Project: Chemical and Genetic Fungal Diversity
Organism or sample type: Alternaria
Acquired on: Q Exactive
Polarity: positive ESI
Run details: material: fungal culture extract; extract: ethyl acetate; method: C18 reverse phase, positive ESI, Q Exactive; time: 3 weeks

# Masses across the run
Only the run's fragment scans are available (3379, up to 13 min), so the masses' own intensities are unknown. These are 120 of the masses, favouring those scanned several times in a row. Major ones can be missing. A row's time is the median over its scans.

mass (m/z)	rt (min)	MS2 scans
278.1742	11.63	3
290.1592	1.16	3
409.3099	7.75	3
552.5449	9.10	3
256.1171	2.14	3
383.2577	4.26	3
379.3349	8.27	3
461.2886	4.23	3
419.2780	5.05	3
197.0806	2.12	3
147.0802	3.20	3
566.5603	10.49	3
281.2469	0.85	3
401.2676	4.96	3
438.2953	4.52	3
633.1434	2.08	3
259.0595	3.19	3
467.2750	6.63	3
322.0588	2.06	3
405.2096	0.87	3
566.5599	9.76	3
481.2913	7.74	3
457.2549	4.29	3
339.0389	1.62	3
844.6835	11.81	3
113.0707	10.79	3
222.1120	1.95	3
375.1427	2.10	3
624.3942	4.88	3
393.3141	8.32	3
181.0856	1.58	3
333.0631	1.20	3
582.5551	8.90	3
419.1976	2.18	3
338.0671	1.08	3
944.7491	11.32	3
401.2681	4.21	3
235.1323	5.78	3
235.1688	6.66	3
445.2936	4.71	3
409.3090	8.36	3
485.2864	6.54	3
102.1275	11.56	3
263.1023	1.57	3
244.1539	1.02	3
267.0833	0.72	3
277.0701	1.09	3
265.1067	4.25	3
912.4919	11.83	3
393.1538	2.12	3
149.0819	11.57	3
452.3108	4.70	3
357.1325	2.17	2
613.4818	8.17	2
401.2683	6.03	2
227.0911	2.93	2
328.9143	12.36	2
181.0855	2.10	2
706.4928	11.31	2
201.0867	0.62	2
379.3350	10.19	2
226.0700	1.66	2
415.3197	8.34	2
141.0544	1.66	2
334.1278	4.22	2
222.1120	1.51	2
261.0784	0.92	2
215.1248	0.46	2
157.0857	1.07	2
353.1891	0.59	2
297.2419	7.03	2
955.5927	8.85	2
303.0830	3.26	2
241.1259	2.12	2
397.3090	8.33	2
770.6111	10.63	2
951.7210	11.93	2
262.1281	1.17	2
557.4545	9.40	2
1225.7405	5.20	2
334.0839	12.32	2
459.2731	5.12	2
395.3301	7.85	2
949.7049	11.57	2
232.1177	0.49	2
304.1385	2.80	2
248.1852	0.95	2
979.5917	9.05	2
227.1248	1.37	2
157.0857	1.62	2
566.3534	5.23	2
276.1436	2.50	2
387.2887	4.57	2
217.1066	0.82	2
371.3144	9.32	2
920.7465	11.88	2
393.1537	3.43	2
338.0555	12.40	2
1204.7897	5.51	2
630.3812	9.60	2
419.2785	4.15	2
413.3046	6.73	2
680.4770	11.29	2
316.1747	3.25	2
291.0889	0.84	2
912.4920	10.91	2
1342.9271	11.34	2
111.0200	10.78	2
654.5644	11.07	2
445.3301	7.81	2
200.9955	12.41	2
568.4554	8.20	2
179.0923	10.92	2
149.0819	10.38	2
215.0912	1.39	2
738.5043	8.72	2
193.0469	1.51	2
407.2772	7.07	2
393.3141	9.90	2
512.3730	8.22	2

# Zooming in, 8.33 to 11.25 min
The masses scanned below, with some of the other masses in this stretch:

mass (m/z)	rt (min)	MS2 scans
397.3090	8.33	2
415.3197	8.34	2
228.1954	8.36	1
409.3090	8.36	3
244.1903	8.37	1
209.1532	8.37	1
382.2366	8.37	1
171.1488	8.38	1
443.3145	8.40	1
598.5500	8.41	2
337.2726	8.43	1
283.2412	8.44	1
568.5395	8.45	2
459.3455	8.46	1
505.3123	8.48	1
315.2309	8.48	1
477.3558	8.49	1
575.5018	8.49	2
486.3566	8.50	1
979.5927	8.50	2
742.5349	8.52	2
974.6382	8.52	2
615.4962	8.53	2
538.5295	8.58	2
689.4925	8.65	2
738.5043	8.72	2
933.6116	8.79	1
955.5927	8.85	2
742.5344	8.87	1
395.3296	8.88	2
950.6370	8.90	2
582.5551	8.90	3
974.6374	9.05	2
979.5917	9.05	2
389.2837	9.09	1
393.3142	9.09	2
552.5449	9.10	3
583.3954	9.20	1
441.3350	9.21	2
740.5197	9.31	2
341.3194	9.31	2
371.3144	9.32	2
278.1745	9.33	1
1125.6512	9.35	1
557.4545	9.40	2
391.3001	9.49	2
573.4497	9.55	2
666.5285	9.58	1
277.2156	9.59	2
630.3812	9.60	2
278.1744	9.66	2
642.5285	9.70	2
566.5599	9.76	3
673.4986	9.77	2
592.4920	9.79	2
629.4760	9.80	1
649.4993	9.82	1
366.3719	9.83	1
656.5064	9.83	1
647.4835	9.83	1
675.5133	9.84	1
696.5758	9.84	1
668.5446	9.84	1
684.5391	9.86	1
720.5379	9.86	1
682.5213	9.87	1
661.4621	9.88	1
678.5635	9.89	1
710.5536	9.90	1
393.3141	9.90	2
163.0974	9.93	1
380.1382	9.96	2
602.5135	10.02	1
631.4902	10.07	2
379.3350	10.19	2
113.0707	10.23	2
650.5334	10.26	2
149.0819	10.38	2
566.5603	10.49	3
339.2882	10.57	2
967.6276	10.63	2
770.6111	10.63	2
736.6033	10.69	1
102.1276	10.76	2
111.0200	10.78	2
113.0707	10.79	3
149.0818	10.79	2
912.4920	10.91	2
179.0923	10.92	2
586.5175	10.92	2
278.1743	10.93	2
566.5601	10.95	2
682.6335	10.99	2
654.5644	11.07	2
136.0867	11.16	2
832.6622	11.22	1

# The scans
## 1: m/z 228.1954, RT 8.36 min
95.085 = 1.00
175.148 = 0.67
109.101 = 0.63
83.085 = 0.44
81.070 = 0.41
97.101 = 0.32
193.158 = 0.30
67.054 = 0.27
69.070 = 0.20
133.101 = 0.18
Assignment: Composition C13H26NO2+; not identified further. Estimated probability 1.00. Class: Fatty Acyls.
Peaks: 67.054 C5H7+; 69.070 C5H9+; 81.070 C6H9+; 83.085 C6H11+; 95.085 C7H11+; 97.101 C7H13+; 109.101 C8H13+; 133.101 C10H13+; 175.148 C13H19+ (loss of 2 H2O + NH3); 193.158 C13H21O+ (loss of H2O + NH3)

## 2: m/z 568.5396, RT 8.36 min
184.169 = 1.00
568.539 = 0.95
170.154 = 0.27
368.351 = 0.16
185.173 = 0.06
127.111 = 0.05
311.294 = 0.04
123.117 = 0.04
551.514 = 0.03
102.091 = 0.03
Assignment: Formula only (level 4): C34H69N3O3, [M+H]+.
Peaks: 123.117 C9H15+; 127.111 C8H15O+; 170.154 C10H20NO+; 184.169 C11H22NO+; 311.294 C20H39O2+; 368.351 C23H46NO2+; 568.539 precursor

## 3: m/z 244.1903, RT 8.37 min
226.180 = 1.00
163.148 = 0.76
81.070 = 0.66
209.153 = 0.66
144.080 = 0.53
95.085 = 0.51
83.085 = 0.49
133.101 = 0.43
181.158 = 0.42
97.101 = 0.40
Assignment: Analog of Brassylic acid (O=C(O)CCCCCCCCCCCC(=O)O); mass difference -0.9840, +HN -O. Ion C13H26NO3+, neutral C13H25NO3. Treat the relationship as a lead only.
Peaks: 81.070 C6H9+; 83.085 C6H11+; 95.085 C7H11+; 97.101 C7H13+; 163.148 C12H19+; 181.158 C12H21O+ (loss of CH5NO2); 209.153 C13H21O2+ (loss of H2O + NH3); 226.180 C13H24NO2+ (loss of H2O)

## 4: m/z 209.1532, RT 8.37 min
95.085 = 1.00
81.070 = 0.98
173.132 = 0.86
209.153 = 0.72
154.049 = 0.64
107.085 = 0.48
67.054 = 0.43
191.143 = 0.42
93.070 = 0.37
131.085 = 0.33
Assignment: Composition C13H21O2+; not identified further. Estimated probability 0.99.
Peaks: 67.054 C5H7+; 81.070 C6H9+; 93.070 C7H9+; 95.085 C7H11+; 107.085 C8H11+; 131.085 C10H11+; 173.132 C13H17+ (loss of 2 H2O); 191.143 C13H19O+ (loss of H2O); 209.153 precursor

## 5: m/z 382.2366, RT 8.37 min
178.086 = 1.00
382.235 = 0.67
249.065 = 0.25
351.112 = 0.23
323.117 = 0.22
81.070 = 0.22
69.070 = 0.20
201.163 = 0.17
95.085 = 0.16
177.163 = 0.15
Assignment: Best ion formula, uncertain: C24H32NO3+. Estimated probability 0.78.
Peaks: 69.070 C5H9+; 81.070 C6H9+; 95.085 C7H11+; 177.163 C13H21+; 178.086 C10H12NO2+; 201.163 C15H21+; 382.235 precursor

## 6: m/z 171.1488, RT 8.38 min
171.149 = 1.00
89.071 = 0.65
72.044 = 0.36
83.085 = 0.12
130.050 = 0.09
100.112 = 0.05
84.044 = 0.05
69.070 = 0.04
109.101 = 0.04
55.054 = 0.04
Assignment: Ion C9H19N2O+, likely [M+H]+ of C9H18N2O; structure open. Estimated probability 0.94.
Peaks: 55.054 C4H7+; 69.070 C5H9+; 72.044 C3H6NO+ (loss of C6H13N); 83.085 C6H11+ (loss of C3H8N2O); 84.044 C4H6NO+ (loss of C5H13N); 89.071 C3H9N2O+ (loss of C6H10); 100.112 C6H14N+ (loss of C3H5NO); 109.101 C8H13+ (loss of CH6N2O); 171.149 precursor
Structure candidates for C9H18N2O [M+H]+, most likely first: 3-Cyclohexyl-1,1-dimethylurea, CN(C)C(=O)NC1CCCCC1, p=0.14; none of these, p=0.86

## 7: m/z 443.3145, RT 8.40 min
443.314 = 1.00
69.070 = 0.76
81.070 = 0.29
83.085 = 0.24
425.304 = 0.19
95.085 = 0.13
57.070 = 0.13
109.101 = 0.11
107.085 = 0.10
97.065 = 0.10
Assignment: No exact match. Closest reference: Ergosterol peroxide, CC(C)C(C)C=CC(C)C1CCC2C1(C)CCC1C23C=CC2(CC(O)CCC12C)OO3 ([M+H]+ 429.3363), shifted by +13.9793 (+O -H2). Formula C28H42O4, [M+H]+. The scaffold is a hypothesis.
Peaks: 57.070 C4H9+; 69.070 C5H9+; 81.070 C6H9+; 83.085 C6H11+; 95.085 C7H11+; 97.065 C6H9O+; 107.085 C8H11+; 109.101 C8H13+; 425.304 C28H41O3+ (loss of H2O); 443.314 precursor

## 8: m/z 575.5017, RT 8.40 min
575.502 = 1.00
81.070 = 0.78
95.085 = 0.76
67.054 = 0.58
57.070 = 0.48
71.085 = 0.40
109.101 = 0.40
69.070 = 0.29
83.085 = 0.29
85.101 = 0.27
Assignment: Ion C37H67O4+, likely [M+H-H2O]+ of C37H68O5; structure open. Estimated probability 0.95. Class: Glycerolipids.
Peaks: 57.070 C4H9+; 67.054 C5H7+; 69.070 C5H9+; 71.085 C5H11+; 81.070 C6H9+; 83.085 C6H11+; 85.101 C6H13+; 95.085 C7H11+; 109.101 C8H13+; 575.502 precursor

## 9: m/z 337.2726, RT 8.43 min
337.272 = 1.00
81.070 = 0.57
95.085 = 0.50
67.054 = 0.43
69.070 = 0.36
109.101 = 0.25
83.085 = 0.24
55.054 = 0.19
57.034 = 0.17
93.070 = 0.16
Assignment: Composition C21H37O3+; not identified further. Estimated probability 1.00.
Peaks: 55.054 C4H7+; 57.034 C3H5O+; 67.054 C5H7+; 69.070 C5H9+; 81.070 C6H9+; 83.085 C6H11+; 93.070 C7H9+; 95.085 C7H11+; 109.101 C8H13+; 337.272 precursor

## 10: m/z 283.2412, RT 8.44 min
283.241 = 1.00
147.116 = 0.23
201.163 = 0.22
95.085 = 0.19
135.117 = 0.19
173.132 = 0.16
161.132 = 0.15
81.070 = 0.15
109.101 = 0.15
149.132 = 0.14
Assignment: Composition C21H31+; not identified further. Estimated probability 0.95.
Peaks: 81.070 C6H9+; 95.085 C7H11+; 109.101 C8H13+; 135.117 C10H15+; 147.116 C11H15+; 149.132 C11H17+; 161.132 C12H17+; 173.132 C13H17+; 201.163 C15H21+ (loss of C6H10); 283.241 precursor
Structure candidates for C21H34O2 [M+H-2H2O]+, most likely first: C=CC1CCC2C3C(O)CC4CC(O)CCC4(C)C3CCC12C, p=0.10; C=CC1CCC2C3CCC4CC(O)CCC4(C)C3CC(O)C12C, p=0.09; none of these, p=0.81

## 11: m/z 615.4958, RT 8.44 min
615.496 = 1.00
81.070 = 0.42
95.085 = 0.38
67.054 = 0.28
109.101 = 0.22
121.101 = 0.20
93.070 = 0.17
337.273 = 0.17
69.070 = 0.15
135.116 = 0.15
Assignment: Composition C39H67O5+; not identified further. Estimated probability 0.99. Class: Glycerolipids.
Peaks: 67.054 C5H7+; 69.070 C5H9+; 81.070 C6H9+; 93.070 C7H9+; 95.085 C7H11+; 109.101 C8H13+; 121.101 C9H13+; 135.116 C10H15+; 337.273 C21H37O3+; 615.496 precursor

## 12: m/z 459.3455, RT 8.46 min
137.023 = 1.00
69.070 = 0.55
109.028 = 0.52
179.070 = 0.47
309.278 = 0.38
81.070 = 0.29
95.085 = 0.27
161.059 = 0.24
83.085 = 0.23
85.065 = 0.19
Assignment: Composition C29H47O4+; not identified further. Estimated probability 0.99.
Peaks: 69.070 C5H9+; 81.070 C6H9+; 83.085 C6H11+; 85.065 C5H9O+; 95.085 C7H11+; 109.028 C6H5O2+; 137.023 C7H5O3+; 161.059 C10H9O2+; 179.070 C10H11O3+; 309.278 C20H37O2+

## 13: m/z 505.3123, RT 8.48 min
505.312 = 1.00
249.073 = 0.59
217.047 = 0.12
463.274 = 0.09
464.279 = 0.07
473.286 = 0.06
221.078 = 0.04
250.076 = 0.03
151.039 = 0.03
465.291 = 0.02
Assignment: Ion C27H46NaO7+, likely [M+Na]+ of C27H46O7; structure open. Estimated probability 0.99.
Peaks: 151.039 C8H7O3+; 217.047 C10H10NaO4+; 221.078 C10H14NaO4+; 249.073 C11H14NaO5+; 473.286 C26H42NaO6+ (loss of CH4O); 505.312 precursor

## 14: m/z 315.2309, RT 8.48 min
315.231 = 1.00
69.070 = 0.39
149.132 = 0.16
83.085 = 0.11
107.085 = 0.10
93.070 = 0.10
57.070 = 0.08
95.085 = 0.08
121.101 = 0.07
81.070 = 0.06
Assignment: Composition C21H31O2+; not identified further. Estimated probability 1.00.
Peaks: 57.070 C4H9+; 69.070 C5H9+; 81.070 C6H9+; 83.085 C6H11+; 93.070 C7H9+; 95.085 C7H11+; 107.085 C8H11+; 121.101 C9H13+; 149.132 C11H17+; 315.231 precursor

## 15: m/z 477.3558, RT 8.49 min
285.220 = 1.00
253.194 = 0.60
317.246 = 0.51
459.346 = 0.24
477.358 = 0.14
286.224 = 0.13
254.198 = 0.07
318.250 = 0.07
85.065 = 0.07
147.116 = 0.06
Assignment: Composition C29H49O5+; not identified further. Estimated probability 0.99.
Peaks: 85.065 C5H9O+; 147.116 C11H15+; 253.194 C19H25+; 285.220 C20H29O+; 317.246 C21H33O2+; 459.346 C29H47O4+ (loss of H2O); 477.358 precursor

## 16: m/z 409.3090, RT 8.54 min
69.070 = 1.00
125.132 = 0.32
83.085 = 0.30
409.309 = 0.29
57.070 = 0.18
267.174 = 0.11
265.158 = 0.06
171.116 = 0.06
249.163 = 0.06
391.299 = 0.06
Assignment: Composition C28H41O2+; not identified further. Estimated probability 0.97.
Peaks: 57.070 C4H9+; 69.070 C5H9+; 83.085 C6H11+; 125.132 C9H17+; 171.116 C13H15+; 249.163 C19H21+; 265.158 C19H21O+; 267.174 C19H23O+; 391.299 C28H39O+ (loss of H2O); 409.309 precursor

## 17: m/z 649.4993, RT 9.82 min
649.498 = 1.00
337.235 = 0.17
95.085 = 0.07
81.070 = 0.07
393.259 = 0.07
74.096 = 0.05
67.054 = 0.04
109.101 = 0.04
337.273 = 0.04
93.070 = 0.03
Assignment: Fragments with one fitting formula: 109.101 C8H13+, 95.085 C7H11+, 93.070 C7H9+, 81.070 C6H9+, 74.096 C4H12N+, 67.054 C5H7+.

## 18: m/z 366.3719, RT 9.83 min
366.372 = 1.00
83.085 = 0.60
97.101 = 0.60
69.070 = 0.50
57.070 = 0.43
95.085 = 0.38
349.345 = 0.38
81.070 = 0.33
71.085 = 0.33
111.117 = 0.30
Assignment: Ion C24H48NO+, likely [M+H]+ of C24H47NO; structure open. Estimated probability 0.95. Class: Fatty Acyls.
Peaks: 57.070 C4H9+; 69.070 C5H9+; 71.085 C5H11+; 81.070 C6H9+; 83.085 C6H11+; 95.085 C7H11+; 97.101 C7H13+; 111.117 C8H15+; 349.345 C24H45O+ (loss of NH3); 366.372 precursor

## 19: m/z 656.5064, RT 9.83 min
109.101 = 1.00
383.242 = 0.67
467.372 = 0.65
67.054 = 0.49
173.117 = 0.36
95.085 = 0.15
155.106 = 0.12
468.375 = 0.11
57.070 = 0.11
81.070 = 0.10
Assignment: Ion C37H70NO8+, likely [M+NH4]+ of C37H66O8; structure open. Estimated probability 0.93. Class: Glycerolipids.
Peaks: 57.070 C4H9+; 67.054 C5H7+; 81.070 C6H9+; 95.085 C7H11+; 109.101 C8H13+; 155.106 C9H15O2+; 173.117 C9H17O3+; 383.242 C21H35O6+; 467.372 C28H51O5+

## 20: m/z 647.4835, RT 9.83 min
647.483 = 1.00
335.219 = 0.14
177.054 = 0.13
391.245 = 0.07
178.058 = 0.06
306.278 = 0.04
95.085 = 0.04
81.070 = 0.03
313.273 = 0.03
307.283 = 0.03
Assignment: Best ion formula, uncertain: C37H68NaO7+.
Peaks: 81.070 C6H9+; 95.085 C7H11+; 177.054 C10H9O3+; 313.273 C19H37O3+; 335.219 C18H32NaO4+; 391.245 C21H36NaO5+; 647.483 precursor

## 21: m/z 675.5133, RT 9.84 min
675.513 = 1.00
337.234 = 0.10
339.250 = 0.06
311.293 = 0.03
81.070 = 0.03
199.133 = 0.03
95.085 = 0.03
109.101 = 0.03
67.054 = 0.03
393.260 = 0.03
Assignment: Best ion formula, uncertain: C39H72NaO7+.
Peaks: 67.054 C5H7+; 81.070 C6H9+; 95.085 C7H11+; 109.101 C8H13+; 199.133 C11H19O3+; 311.293 C20H39O2+; 337.234 C18H34NaO4+; 339.250 C18H36NaO4+; 393.260 C21H38NaO5+; 675.513 precursor

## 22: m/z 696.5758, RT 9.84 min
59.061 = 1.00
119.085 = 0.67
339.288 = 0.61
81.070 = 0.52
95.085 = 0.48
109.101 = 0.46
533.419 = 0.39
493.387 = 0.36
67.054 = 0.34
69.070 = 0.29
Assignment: Fragments with one fitting formula: 119.085 C9H11+, 109.101 C8H13+, 95.085 C7H11+, 81.070 C6H9+, 69.070 C5H9+, 67.054 C5H7+, 59.061 C2H7N2+.

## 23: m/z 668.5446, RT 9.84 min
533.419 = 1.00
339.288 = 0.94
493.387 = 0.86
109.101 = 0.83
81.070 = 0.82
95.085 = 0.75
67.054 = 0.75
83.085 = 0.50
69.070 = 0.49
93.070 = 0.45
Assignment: Best ion formula, uncertain: C39H74NO7+. Estimated probability 0.85.
Peaks: 67.054 C5H7+; 69.070 C5H9+; 81.070 C6H9+; 83.085 C6H11+; 93.070 C7H9+; 95.085 C7H11+; 109.101 C8H13+; 339.288 C21H39O3+; 493.387 C30H53O5+

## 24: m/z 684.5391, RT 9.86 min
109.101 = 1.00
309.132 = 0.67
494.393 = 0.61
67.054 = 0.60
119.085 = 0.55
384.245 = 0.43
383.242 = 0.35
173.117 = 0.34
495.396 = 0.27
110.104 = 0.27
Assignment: Best ion formula, uncertain: C39H74NO8+. Estimated probability 0.51.
Peaks: 67.054 C5H7+; 109.101 C8H13+; 119.085 C9H11+; 173.117 C9H17O3+; 309.132 C16H21O6+; 383.242 C21H35O6+

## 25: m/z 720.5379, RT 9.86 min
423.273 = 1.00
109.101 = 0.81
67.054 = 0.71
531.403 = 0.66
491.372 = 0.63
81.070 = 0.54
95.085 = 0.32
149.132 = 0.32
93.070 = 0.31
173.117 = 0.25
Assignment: Ion C42H74NO8+, likely [M+NH4]+ of C42H70O8; structure open. Estimated probability 0.76.
Peaks: 67.054 C5H7+; 81.070 C6H9+; 93.070 C7H9+; 95.085 C7H11+; 109.101 C8H13+; 149.132 C11H17+; 173.117 C9H17O3+; 423.273 C24H39O6+; 491.372 C30H51O5+; 531.403 C33H55O5+

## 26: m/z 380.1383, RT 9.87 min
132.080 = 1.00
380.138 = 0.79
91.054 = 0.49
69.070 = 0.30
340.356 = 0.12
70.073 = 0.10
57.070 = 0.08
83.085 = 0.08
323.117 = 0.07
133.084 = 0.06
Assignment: Likely Benzomalvin B, CN1C(=O)c2ccccc2-n2c(nc3ccccc3c2=O)C1=Cc1ccccc1 or a close isomer (C24H17N3O2, [M+H]+). Estimated probability 0.82. Class: Pyrimidodiazepines.
Peaks: 91.054 C7H7+; 132.080 C9H10N+; 323.117 C22H15N2O+ (loss of C2H3NO); 380.138 precursor
Structure candidates for C24H17N3O2 [M+H]+, most likely first: Benzomalvin B, CN1C(=O)c2ccccc2-n2c(nc3ccccc3c2=O)C1=Cc1ccccc1, p=0.34; none of these, p=0.66

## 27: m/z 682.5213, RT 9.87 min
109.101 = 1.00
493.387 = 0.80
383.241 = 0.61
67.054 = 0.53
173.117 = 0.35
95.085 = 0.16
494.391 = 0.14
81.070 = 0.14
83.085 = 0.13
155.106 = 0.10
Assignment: Best ion formula, uncertain: C39H72NO8+.
Peaks: 67.054 C5H7+; 81.070 C6H9+; 83.085 C6H11+; 95.085 C7H11+; 109.101 C8H13+; 155.106 C9H15O2+; 173.117 C9H17O3+; 383.241 C21H35O6+; 493.387 C30H53O5+

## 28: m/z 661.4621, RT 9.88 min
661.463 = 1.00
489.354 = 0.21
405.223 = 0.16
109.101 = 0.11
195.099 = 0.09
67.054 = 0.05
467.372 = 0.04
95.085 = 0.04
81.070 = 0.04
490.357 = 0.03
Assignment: Appears at about the same time as scan 19, and together they fit one molecule, C37H66O8, as [M+NH4]+ there and [M+Na]+ here. So this ion is probably C37H66NaO8+.
Peaks: 67.054 C5H7+; 81.070 C6H9+; 95.085 C7H11+; 109.101 C8H13+; 195.099 C9H16NaO3+; 405.223 C21H34NaO6+; 467.372 C28H51O5+; 489.354 C28H50NaO5+; 661.463 precursor

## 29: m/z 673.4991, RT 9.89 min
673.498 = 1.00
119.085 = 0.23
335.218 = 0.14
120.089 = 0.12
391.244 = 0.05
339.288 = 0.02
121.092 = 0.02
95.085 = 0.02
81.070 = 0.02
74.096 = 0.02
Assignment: Best ion formula, uncertain: C39H70NaO7+. Estimated probability 0.56.
Peaks: 81.070 C6H9+; 95.085 C7H11+; 119.085 C9H11+; 335.218 C18H32NaO4+; 339.288 C21H39O3+; 391.244 C21H36NaO5+; 673.498 precursor

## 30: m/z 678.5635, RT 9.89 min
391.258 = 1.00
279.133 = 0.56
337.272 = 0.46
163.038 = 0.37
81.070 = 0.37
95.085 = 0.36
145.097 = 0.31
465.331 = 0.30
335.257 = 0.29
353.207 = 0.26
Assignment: Best ion formula, uncertain: C41H76NO6+. This scan alone may not settle the call. Estimated probability 0.77.
Peaks: 81.070 C6H9+; 95.085 C7H11+; 163.038 C9H7O3+; 335.257 C21H35O3+; 337.272 C21H37O3+

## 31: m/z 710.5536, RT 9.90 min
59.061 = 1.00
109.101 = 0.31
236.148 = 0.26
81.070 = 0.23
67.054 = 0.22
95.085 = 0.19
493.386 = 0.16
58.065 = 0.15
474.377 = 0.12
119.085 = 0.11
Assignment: Best ion formula, uncertain: C41H76NO8+. This ion alone may not settle the call. Estimated probability 0.51.
Peaks: 58.065 C3H8N+; 67.054 C5H7+; 81.070 C6H9+; 95.085 C7H11+; 109.101 C8H13+; 119.085 C9H11+; 236.148 C10H22NO5+; 474.377 C26H52NO6+; 493.386 C30H53O5+

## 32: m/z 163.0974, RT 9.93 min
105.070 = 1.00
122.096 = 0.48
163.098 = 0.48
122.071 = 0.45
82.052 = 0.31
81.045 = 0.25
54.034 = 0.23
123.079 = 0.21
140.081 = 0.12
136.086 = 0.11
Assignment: Composition C8H11N4+; not identified further.

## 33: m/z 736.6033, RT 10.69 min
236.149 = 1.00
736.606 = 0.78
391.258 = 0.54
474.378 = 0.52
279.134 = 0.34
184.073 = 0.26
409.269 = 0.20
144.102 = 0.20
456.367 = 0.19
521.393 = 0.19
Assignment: Fragments with one fitting formula: 144.102 C7H14NO2+.

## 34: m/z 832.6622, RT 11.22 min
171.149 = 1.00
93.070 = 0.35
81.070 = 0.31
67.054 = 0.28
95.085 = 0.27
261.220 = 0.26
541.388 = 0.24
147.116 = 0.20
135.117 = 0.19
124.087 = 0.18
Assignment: Fragments with one fitting formula: 171.149 C9H19N2O+, 147.116 C11H15+, 135.117 C10H15+, 124.087 C6H10N3+, 95.085 C7H11+, 93.070 C7H9+, 81.070 C6H9+, 67.054 C5H7+.

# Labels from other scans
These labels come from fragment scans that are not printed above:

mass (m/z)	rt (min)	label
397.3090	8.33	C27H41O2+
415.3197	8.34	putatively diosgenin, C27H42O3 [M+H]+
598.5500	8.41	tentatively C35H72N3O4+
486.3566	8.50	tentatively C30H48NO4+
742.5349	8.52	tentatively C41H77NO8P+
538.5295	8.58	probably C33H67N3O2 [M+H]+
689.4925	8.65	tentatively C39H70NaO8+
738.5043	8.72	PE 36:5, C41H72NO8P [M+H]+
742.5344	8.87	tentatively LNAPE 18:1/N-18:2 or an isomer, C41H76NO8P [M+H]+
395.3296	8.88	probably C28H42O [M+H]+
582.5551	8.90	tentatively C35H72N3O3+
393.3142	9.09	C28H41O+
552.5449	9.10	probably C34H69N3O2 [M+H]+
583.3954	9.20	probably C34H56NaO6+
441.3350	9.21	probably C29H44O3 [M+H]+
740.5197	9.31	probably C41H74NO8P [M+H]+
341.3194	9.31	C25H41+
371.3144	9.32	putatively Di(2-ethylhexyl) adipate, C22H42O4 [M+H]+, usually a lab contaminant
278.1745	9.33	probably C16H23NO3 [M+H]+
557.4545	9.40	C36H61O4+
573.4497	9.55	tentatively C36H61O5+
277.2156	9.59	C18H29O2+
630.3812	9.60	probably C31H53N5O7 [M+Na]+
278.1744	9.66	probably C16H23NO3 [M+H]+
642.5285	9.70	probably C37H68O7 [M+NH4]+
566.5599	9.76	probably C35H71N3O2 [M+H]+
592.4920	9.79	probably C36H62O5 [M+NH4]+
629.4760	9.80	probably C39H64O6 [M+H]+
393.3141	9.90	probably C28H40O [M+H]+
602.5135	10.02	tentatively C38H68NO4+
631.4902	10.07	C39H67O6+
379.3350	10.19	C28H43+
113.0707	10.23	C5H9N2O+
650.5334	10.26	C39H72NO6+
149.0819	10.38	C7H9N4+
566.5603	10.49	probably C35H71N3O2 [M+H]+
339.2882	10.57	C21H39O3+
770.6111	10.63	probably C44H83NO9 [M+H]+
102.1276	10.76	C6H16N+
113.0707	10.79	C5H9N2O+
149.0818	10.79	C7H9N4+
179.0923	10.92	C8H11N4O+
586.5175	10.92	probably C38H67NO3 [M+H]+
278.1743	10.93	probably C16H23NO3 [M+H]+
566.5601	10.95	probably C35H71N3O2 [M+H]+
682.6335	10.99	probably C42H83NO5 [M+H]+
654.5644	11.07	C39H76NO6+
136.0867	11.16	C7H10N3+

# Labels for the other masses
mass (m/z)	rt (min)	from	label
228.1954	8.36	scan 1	C13H26NO2+
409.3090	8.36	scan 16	C28H41O2+
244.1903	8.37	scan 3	C13H26NO3+
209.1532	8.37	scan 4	C13H21O2+
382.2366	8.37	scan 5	tentatively C24H32NO3+
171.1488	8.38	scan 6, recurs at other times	probably C9H18N2O [M+H]+ (perhaps background, or a peak's tail)
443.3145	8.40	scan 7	probably C28H42O4 [M+H]+
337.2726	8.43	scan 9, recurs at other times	C21H37O3+ (perhaps background, or a peak's tail)
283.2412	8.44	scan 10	C21H31+
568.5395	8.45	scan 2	probably C34H69N3O3 [M+H]+
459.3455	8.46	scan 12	C29H47O4+
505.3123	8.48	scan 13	probably C27H46O7 [M+Na]+
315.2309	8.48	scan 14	C21H31O2+
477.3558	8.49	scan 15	C29H49O5+
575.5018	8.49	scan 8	probably C37H68O5 [M+H-H2O]+
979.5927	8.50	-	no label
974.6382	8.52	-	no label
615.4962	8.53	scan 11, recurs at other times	C39H67O5+ (perhaps background, or a peak's tail)
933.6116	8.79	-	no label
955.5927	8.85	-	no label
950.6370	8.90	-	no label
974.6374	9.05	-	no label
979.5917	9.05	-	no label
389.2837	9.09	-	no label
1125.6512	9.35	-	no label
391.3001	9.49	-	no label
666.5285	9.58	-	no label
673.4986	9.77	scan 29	tentatively C39H70NaO7+
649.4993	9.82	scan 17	no label
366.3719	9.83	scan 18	probably C24H47NO [M+H]+
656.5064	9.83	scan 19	probably C37H66O8 [M+NH4]+
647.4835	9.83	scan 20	tentatively C37H68NaO7+
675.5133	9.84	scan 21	tentatively C39H72NaO7+
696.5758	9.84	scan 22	no label
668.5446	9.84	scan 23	tentatively C39H74NO7+
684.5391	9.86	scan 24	tentatively C39H74NO8+
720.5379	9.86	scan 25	probably C42H70O8 [M+NH4]+
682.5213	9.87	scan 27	tentatively C39H72NO8+
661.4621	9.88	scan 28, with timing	probably [M+Na]+ of the molecule that gives 656.5064 (C37H66O8)
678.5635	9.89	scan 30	tentatively C41H76NO6+
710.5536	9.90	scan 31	tentatively C41H76NO8+
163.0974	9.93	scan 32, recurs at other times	probably C8H11N4+ (perhaps background, or a peak's tail)
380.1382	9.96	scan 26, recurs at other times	likely Benzomalvin B or an isomer, C24H17N3O2 [M+H]+ (perhaps background, or a peak's tail)
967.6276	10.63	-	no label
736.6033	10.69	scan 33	no label
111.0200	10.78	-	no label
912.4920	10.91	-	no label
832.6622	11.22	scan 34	no label

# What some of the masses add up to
- At 9.83 min, 2 masses probably come from one molecule, C37H66O8: 656.5064 [M+NH4]+ and 661.4621 [M+Na]+.